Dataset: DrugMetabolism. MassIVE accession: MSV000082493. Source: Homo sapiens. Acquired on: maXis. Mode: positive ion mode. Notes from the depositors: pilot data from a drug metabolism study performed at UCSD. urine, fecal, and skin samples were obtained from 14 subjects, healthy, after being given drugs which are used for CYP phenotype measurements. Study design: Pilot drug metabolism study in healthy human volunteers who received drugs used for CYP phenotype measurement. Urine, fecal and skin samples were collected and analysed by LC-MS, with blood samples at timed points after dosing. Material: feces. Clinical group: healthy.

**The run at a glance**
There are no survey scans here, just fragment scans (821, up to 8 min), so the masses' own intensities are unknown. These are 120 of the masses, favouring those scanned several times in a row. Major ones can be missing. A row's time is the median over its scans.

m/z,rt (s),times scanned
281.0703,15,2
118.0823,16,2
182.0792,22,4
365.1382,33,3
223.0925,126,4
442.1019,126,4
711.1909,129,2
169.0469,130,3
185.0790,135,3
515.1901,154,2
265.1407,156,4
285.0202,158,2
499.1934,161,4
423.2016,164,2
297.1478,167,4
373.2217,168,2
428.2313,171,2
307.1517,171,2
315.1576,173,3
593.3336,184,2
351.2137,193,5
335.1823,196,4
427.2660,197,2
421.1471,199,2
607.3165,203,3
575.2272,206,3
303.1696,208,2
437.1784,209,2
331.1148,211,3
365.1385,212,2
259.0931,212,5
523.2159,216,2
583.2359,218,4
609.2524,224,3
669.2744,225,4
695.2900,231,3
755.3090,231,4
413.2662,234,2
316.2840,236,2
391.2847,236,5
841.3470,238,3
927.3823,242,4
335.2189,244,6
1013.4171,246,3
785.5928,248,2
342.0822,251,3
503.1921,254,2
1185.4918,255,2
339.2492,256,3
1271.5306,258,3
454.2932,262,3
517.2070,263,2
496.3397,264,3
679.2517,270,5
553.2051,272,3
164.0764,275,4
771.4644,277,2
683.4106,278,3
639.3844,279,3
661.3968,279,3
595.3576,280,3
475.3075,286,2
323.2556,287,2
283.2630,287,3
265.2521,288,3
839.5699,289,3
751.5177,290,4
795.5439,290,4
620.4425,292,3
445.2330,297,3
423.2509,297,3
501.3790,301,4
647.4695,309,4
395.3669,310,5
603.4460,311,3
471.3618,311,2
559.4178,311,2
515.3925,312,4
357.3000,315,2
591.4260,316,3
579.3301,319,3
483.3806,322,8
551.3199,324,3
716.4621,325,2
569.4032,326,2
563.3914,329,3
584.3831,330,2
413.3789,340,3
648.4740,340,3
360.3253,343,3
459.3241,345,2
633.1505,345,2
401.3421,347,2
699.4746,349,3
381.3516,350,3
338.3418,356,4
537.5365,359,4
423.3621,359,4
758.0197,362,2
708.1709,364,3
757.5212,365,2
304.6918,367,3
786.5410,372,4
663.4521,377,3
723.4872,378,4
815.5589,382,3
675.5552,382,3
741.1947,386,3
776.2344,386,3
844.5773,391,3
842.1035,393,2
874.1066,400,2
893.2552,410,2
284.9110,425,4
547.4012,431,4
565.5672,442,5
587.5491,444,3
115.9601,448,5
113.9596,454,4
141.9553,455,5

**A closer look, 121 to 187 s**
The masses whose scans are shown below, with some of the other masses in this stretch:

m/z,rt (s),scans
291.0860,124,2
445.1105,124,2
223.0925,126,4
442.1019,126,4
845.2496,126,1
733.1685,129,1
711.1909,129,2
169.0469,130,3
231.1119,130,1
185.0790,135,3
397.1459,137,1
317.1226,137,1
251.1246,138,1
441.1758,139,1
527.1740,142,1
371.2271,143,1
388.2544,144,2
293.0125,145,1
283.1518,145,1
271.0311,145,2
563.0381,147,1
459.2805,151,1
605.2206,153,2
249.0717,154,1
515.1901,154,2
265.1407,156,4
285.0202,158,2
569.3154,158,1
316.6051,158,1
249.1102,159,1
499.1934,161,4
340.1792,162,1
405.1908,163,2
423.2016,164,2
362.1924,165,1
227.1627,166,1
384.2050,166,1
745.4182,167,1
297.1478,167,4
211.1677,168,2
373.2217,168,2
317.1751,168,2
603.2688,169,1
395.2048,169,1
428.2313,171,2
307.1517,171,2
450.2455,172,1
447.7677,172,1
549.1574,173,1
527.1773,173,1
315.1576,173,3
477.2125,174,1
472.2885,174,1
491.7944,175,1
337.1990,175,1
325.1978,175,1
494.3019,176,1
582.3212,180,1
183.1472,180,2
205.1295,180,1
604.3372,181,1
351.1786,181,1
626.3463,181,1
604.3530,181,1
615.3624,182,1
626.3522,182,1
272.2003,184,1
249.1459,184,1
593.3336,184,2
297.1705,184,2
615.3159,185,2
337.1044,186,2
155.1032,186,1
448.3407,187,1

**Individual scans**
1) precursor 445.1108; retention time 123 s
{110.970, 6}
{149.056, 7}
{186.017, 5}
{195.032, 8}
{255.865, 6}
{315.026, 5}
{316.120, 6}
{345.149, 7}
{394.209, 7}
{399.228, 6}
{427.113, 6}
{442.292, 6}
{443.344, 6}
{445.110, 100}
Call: Composition C20H22NaO10+; not identified further. Another ion of the same compound would help confirm this.

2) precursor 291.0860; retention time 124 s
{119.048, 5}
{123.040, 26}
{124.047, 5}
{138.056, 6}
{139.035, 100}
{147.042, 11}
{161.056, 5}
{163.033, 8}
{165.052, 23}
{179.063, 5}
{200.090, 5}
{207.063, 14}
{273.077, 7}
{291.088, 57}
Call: Composition C15H15O6+; not identified further. A better scan would help confirm this. Some main peaks are unassigned, so the spectrum may be mixed.

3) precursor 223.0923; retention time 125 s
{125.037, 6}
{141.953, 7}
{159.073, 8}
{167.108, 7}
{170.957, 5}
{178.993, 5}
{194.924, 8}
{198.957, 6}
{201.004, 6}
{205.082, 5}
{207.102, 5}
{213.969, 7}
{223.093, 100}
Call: Best ion formula, uncertain: C10H16NaO4+. A better scan would help confirm this.

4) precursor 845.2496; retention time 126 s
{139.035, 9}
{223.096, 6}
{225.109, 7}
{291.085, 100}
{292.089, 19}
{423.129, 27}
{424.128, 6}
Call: Composition C40H45O20+; not identified further. (p = 0.94). Class: Flavonoids.
Fragment ions: 223.096 C12H15O4+; 225.109 C12H17O4+; 291.085 C15H15O6+

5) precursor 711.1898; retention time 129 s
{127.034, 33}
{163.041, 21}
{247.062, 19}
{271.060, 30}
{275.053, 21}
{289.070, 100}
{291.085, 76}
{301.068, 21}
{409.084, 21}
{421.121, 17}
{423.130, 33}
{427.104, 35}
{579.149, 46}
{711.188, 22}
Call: C35H35O16+; most likely C35H34O16 as [M+H]+. No structure assigned. (p = 0.93). Class: Flavonoids.
Fragment ions: 247.062 C6H15O10+; 271.060 C15H11O5+; 275.053 C14H11O6+; 289.070 C15H13O6+; 291.085 C15H15O6+; 301.068 C16H13O6+; 409.084 C11H21O16+; 579.149 C30H27O12+; 711.188 precursor
Structure candidates for C35H34O16 [M+H]+, most likely first: Oc1cc(O)c2c(c1)OC(c1ccc(O)c(O)c1)C(OC1OCC(O)C(O)C1O)C2c1c(O)cc(O)c2c1OC(c1ccc(O)c(O)c1)C(O)C2 (in silico), p=9%; Oc1cc(O)c2c(c1)OC(c1ccc(O)c(O)c1)C(O)C2c1c(OC2OCC(O)C(O)C2O)cc(O)c2c1OC(c1ccc(O)c(O)c1)C(O)C2, p=7%; something else, p=84%

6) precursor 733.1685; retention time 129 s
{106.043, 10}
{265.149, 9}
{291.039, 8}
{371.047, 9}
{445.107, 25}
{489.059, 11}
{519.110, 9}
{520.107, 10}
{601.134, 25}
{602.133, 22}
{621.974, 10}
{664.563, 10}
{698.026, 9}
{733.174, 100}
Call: Elutes with scan 5, and together they fit one molecule, C35H34O16, as [M+H]+ there and [M+Na]+ here. The ion is then C35H34NaO16+.

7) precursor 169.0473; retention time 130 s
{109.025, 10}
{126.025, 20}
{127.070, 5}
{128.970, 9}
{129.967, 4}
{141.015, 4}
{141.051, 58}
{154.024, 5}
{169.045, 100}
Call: Best ion formula, uncertain: C6H10NaO4+. A better scan would help confirm this. (p = 0.76).
Fragment ions: 109.025 C4H6NaO2+ (loss of C2H4O2); 141.015 C4H6NaO4+ (loss of C2H4); 141.051 C5H10NaO3+ (loss of CO); 169.045 precursor

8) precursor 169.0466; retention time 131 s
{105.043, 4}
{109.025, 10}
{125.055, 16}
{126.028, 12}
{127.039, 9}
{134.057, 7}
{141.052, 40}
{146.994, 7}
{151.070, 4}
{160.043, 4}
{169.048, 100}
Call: Best ion formula, uncertain: C6H10NaO4+. A better scan would help confirm this. (p = 0.76).
Fragment ions: 109.025 C4H6NaO2+ (loss of C2H4O2); 127.039 C6H7O3+; 141.052 C5H10NaO3+ (loss of CO); 169.048 precursor

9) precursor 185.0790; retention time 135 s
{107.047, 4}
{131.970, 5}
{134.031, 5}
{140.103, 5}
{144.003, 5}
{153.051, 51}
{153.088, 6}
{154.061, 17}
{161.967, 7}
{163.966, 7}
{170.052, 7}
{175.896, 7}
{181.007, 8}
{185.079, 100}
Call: Composition C9H13O4+; not identified further. A better scan would help confirm this.

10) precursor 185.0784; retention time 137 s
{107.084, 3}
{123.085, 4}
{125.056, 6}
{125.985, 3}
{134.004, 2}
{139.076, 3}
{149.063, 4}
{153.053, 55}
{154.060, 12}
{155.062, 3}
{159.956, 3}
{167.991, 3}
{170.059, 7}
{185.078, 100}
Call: Likely 3,4,5-Trimethoxyphenol, COc1cc(O)cc(OC)c1OC or a close isomer (C9H12O4, [M+H]+). (p = 0.77). Class: Phenols.
Fragment ions: 107.084 C8H11+ (loss of CH2O4); 139.076 C8H11O2+ (loss of CH2O2); 153.053 C8H9O3+ (loss of CH4O); 185.078 precursor
Structure candidates for C9H12O4 [M+H]+, most likely first: 3,4,5-Trimethoxyphenol, COc1cc(O)cc(OC)c1OC, p=34%; 2,4,5-trimethoxyphenol, COc1cc(OC)c(OC)cc1O, p=15%; 2,3,5-trimethoxyphenol, COc1cc(O)c(OC)c(OC)c1, p=4%; 2,4,6-Trimethoxyphenol, COc1cc(OC)c(O)c(OC)c1, p=4%; something else, p=43%

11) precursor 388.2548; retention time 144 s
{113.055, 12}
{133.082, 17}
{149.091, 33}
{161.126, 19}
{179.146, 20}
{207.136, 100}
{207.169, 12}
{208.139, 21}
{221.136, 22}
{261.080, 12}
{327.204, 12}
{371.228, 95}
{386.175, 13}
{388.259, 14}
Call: [M+NH4]+ of C16H34O9, probably Octaethylene glycol, OCCOCCOCCOCCOCCOCCOCCOCCO. (p = 0.85). Class: Organooxygen compounds. A better scan would help confirm this.
Fragment ions: 207.136 C13H19O2+; 371.228 C16H35O9+ (loss of NH3)
Structure candidates for C16H34O9 [M+NH4]+, most likely first: Octaethylene glycol, OCCOCCOCCOCCOCCOCCOCCOCCO, p=85%; something else, p=15%

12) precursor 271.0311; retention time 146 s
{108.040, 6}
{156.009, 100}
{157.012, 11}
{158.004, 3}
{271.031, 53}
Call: sulfamethizole, C9H10N4O2S2, [M+H]+, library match (level 2). SMILES Cc1nnc(NS(=O)(=O)c2ccc(N)cc2)s1. Belongs to Benzene and substituted derivatives.

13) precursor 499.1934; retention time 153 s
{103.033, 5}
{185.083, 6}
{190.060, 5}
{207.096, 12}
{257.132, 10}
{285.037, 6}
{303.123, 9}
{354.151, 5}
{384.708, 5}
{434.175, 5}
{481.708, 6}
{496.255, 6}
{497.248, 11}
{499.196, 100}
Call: Best ion formula, uncertain: C25H32NaO9+. Another ion of the same compound would help confirm this.

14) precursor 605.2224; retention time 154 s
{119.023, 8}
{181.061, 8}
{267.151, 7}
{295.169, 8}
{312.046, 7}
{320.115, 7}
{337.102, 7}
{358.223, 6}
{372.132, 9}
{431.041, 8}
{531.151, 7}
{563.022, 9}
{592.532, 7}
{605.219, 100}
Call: Composition C28H38NaO13+; not identified further. (p = 0.95). Class: Lignan glycosides. A better scan would help confirm this.
Fragment ions: 181.061 C11H10NaO+; 337.102 C18H18NaO5+; 605.219 precursor

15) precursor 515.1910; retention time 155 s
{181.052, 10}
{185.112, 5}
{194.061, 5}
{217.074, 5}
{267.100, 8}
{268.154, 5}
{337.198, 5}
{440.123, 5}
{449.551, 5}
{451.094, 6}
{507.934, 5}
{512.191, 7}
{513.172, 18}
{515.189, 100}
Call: Best ion formula, uncertain: C25H32NaO10+. Another ion of the same compound would help confirm this.

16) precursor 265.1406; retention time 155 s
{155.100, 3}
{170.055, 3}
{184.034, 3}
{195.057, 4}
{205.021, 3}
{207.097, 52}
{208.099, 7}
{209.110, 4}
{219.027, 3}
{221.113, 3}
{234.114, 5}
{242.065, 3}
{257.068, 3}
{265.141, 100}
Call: Best ion formula, uncertain: C15H21O4+. A better scan would help confirm this.

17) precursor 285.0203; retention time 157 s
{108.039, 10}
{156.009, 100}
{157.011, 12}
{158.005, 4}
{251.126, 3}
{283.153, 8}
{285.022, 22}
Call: Likely Sulfaclozine, Nc1ccc(S(=O)(=O)Nc2cncc(Cl)n2)cc1 or a close isomer (C10H9ClN4O2S, [M+H]+). (p = 0.71). Class: Benzene and substituted derivatives. A better scan would help confirm this.
Structure candidates for C10H9ClN4O2S [M+H]+, most likely first: Sulfaclozine, Nc1ccc(S(=O)(=O)Nc2cncc(Cl)n2)cc1, p=32%; Sulfachloropyridazine, Nc1ccc(S(=O)(=O)Nc2ccc(Cl)nn2)cc1, p=32%; something else, p=36%

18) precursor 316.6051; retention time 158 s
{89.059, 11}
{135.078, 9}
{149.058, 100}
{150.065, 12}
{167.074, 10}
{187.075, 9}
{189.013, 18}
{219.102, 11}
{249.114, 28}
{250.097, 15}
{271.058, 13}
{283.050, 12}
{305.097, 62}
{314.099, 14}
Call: Low-mass fragments fit 89.059 C4H9O2+.

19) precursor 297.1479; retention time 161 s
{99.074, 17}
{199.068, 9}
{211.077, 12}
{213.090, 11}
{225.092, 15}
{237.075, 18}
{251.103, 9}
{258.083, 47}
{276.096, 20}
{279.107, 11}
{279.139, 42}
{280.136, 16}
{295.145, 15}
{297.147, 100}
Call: Best ion formula, uncertain: C19H21O3+.

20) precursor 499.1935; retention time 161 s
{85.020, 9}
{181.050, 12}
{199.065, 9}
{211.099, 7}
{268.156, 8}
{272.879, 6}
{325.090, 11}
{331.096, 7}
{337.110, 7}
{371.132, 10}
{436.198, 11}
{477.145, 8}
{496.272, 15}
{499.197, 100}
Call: Best ion formula, uncertain: C25H32NaO9+. Another ion of the same compound would help confirm this.

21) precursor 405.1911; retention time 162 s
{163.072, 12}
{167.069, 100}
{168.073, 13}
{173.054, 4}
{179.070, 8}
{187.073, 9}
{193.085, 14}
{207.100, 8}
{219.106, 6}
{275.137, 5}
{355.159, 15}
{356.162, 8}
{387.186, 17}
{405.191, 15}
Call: C22H29O7+; most likely C22H28O7 as [M+H]+. No structure assigned. (p = 0.80).
Fragment ions: 167.069 C9H11O3+; 179.070 C10H11O3+; 187.073 C12H11O2+; 193.085 C11H13O3+; 207.100 C12H15O3+; 405.191 precursor
Structure candidates, most likely first: 5,5'-Dimethoxysecoisolariciresinol, COc1cc(CC(CO)C(CO)Cc2cc(OC)c(O)c(OC)c2)cc(OC)c1O as [M+H-H2O]+, p=8%; COc1cc(CC2COCC2Cc2cc(OC)c(O)c(OC)c2)cc(OC)c1O as [M+H]+ (in silico), p=7%; COc1cc(CCC(=O)CC(O)CCc2cc(OC)c(O)c(OC)c2)ccc1O as [M+H]+, p=4%; COc1cc(CCC2CC(O)CC(c3cc(OC)c(O)c(OC)c3)O2)ccc1O as [M+H]+, p=4%; something else, p=77%

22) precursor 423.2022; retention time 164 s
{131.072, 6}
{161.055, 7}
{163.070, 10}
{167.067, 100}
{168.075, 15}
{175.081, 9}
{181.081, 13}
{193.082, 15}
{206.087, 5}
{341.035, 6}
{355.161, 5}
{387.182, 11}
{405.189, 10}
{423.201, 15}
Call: Best ion formula, uncertain: C22H31O8+. Another ion of the same compound would help confirm this. Some main peaks are unassigned, so the spectrum may be mixed.

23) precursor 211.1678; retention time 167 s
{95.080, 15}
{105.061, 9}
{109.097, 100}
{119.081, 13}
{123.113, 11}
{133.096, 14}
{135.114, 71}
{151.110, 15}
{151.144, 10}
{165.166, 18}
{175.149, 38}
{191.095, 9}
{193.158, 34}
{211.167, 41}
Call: Composition C13H23O2+; not identified further. A better scan would help confirm this. Some main peaks are unassigned, so the spectrum may be mixed.

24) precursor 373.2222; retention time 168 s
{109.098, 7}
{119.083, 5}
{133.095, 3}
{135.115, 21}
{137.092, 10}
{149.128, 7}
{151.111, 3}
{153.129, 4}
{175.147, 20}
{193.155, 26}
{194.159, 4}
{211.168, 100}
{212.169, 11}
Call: C19H33O7+; most likely C19H32O7 as [M+H]+. No structure assigned. A better scan would help confirm this. (p = 0.75).
Fragment ions: 135.115 C10H15+; 175.147 C13H19+; 211.168 C13H23O2+

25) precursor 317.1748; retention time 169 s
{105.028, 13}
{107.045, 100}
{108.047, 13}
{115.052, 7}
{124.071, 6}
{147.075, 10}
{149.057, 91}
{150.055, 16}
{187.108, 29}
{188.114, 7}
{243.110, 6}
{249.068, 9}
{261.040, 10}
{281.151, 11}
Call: C19H25O4+; most likely C19H24O4 as [M+H]+. No structure assigned. Some main peaks are unassigned, so the spectrum may be mixed.

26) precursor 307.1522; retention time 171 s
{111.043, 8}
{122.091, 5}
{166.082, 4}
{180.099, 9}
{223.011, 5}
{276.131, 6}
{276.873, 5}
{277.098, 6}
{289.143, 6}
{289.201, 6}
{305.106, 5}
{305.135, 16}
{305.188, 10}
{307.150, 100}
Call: Best ion formula, uncertain: C15H24NaO5+. A better scan would help confirm this.

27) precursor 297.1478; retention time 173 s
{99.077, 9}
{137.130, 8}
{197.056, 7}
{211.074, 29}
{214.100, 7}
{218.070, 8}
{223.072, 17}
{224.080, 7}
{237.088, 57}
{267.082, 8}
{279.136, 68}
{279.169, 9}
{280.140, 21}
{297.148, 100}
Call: Best ion formula, uncertain: C19H21O3+. (p = 0.61).
Fragment ions: 211.074 C14H11O2+ (loss of C5H10O); 237.088 C16H13O2+ (loss of C3H8O); 279.136 C19H19O2+ (loss of H2O); 297.148 precursor

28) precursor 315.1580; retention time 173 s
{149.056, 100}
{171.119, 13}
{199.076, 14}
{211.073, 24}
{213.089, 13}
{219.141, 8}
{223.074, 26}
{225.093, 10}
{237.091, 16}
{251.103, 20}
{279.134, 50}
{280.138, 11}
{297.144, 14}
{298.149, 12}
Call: Composition C19H23O4+; not identified further. A better scan would help confirm this. Some main peaks are unassigned, so the spectrum may be mixed.

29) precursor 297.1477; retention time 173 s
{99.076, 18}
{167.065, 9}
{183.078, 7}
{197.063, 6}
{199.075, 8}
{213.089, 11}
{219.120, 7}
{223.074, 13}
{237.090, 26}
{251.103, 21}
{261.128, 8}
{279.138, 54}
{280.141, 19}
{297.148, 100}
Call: Best ion formula, uncertain: C19H21O3+. (p = 0.90).
Fragment ions: 183.078 C13H11O+; 199.075 C13H11O2+ (loss of C6H10O); 213.089 C14H13O2+ (loss of C5H8O); 223.074 C15H11O2+ (loss of C4H10O); 237.090 C16H13O2+ (loss of C3H8O); 251.103 C17H15O2+ (loss of C2H6O); 261.128 C19H17O+ (loss of 2 H2O); 279.138 C19H19O2+ (loss of H2O)

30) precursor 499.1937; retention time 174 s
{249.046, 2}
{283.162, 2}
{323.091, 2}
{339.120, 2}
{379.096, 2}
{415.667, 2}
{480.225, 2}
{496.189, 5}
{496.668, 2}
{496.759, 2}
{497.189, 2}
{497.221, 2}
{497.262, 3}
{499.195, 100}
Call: Composition C25H32NaO9+; not identified further. Another ion of the same compound would help confirm this.

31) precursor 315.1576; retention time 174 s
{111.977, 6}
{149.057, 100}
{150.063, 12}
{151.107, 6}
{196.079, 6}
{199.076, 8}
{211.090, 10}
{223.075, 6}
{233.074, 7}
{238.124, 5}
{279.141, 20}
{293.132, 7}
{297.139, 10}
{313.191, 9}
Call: Composition C19H23O4+; not identified further. A better scan would help confirm this. Some main peaks are unassigned, so the spectrum may be mixed.

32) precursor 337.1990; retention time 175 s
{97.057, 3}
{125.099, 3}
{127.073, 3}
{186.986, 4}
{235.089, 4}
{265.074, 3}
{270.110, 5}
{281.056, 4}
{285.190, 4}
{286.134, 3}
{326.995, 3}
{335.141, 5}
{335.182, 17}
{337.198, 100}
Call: Best ion formula, uncertain: C17H30NaO5+. This spectrum alone may not be enough to confirm it.

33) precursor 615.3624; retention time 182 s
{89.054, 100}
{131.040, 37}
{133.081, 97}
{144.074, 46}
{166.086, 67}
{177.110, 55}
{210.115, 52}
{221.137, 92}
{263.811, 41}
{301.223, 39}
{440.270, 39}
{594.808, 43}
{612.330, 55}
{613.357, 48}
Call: Best ion formula, uncertain: C34H51N2O8+. Another ion of the same compound would help confirm this.

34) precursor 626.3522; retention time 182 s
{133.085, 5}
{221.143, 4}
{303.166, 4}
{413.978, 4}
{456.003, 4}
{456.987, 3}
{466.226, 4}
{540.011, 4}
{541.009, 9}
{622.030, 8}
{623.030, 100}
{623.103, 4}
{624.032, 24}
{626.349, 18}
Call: Best ion formula, uncertain: C32H52NO11+. A better scan would help confirm this. Some main peaks are unassigned, so the spectrum may be mixed.

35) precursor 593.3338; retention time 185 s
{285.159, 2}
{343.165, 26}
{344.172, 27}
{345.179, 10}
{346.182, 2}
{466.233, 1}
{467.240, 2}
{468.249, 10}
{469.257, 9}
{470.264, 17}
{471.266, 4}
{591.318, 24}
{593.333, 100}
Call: C33H45N4O6+; most likely C33H44N4O6 as [M+H]+. No structure assigned. (p = 0.87). Class: Tetrapyrroles and derivatives.
Fragment ions: 285.159 C17H21N2O2+; 467.240 C28H35O6+; 469.257 C28H37O6+; 593.333 precursor
Structure candidates for C33H44N4O6 [M+H]+, most likely first: CCC1=C(C)C(=O)NC1CC1=NC(=Cc2[nH]c(CC3NC(=O)C(CC)C3C)c(C)c2CCC(=O)O)C(CCC(=O)O)=C1C (in silico), p=12%; CCC=C(C)C(Cc1[nH]c(C=C2N=C(CC3NC(=O)C(C)=C3CC)C(C)=C2CCC(=O)O)c(CCC(=O)O)c1C)NC=O, p=4%; something else, p=84%

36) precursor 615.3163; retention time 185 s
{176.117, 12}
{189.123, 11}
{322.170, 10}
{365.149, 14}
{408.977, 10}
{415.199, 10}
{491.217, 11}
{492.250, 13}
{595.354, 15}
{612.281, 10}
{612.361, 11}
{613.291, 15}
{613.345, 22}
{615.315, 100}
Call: Appears at about the same time as scan 35, and together they fit one molecule, C33H44N4O6, as [M+H]+ there and [M+Na]+ here. That would make the ion C33H44N4NaO6+.

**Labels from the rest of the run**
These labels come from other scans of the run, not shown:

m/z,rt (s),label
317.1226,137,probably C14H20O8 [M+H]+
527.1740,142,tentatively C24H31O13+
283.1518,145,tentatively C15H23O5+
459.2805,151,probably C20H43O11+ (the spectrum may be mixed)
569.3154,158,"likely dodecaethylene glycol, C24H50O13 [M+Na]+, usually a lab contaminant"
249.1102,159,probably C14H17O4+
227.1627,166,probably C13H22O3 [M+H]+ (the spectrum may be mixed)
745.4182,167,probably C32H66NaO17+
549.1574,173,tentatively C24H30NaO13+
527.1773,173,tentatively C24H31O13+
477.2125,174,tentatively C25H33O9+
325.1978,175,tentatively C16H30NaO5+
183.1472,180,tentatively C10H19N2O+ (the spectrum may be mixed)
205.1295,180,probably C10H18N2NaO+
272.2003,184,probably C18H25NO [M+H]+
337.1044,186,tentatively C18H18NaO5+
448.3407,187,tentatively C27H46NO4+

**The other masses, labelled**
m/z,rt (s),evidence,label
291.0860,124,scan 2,probably C15H15O6+ (the spectrum may be mixed)
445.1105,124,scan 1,probably C20H22NaO10+
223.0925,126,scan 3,tentatively C10H16NaO4+
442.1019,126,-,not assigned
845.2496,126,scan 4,C40H45O20+
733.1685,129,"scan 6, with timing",probably [M+Na]+ of the molecule that gives 711.1909 (C35H34O16)
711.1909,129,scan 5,probably C35H34O16 [M+H]+
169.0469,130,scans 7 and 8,tentatively C6H10NaO4+
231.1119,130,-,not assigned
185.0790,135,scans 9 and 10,"likely 3,4,5-Trimethoxyphenol or an isomer, C9H12O4 [M+H]+"
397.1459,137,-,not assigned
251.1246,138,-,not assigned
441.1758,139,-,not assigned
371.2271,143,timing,"probably [M+H]+ of the molecule that gives 388.2544 (likely Octaethylene glycol), usually a lab contaminant"
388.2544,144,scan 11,"likely Octaethylene glycol, C16H34O9 [M+NH4]+, usually a lab contaminant"
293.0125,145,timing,"probably [M+Na]+ of the molecule that gives 271.0311 (putatively sulfamethizole), often an added standard"
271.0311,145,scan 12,"putatively sulfamethizole, C9H10N4O2S2 [M+H]+, often an added standard"
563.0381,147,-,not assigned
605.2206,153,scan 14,probably C28H38NaO13+
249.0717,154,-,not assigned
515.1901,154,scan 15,tentatively C25H32NaO10+
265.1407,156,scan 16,tentatively C15H21O4+
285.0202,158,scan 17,"likely Sulfaclozine or an isomer, C10H9ClN4O2S [M+H]+, often an added standard"
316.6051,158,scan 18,not assigned
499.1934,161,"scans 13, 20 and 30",tentatively C25H32NaO9+
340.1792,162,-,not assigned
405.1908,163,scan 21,probably C22H28O7 [M+H]+
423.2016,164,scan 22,tentatively C22H31O8+ (the spectrum may be mixed)
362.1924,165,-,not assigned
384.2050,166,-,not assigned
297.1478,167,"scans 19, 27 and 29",tentatively C19H21O3+
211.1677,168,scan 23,probably C13H23O2+ (the spectrum may be mixed)
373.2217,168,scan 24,probably C19H32O7 [M+H]+
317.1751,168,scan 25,probably C19H24O4 [M+H]+ (the spectrum may be mixed)
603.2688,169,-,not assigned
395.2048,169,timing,probably [M+Na]+ of the molecule that gives 373.2217 (C19H32O7)
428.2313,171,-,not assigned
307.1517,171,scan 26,tentatively C15H24NaO5+
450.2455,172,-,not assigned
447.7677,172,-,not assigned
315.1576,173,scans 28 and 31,probably C19H23O4+ (the spectrum may be mixed)
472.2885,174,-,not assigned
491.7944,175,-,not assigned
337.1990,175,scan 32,tentatively C17H30NaO5+
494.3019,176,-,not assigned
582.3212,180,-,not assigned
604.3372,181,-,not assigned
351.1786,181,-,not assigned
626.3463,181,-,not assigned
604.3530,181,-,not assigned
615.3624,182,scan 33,tentatively C34H51N2O8+
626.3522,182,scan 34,tentatively C32H52NO11+ (the spectrum may be mixed)
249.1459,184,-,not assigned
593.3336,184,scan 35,probably C33H44N4O6 [M+H]+
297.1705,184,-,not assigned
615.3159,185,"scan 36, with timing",probably [M+Na]+ of the molecule that gives 593.3336 (C33H44N4O6)
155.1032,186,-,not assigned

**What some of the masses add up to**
- At 129 s, 2 masses probably come from one molecule, C35H34O16: 711.1909 [M+H]+ and 733.1685 [M+Na]+.
- At 144 s, 2 masses probably come from one molecule, likely Octaethylene glycol (C16H34O9), usually a lab contaminant: 388.2544 [M+NH4]+ and 371.2271 [M+H]+.
- At 145 s, 2 masses probably come from one molecule, putatively sulfamethizole (C9H10N4O2S2), often an added standard: 271.0311 [M+H]+ and 293.0125 [M+Na]+.
- At 168 s, 2 masses probably come from one molecule, C19H32O7: 373.2217 [M+H]+ and 395.2048 [M+Na]+.
- At 184 s, 2 masses probably come from one molecule, C33H44N4O6: 593.3336 [M+H]+ and 615.3159 [M+Na]+.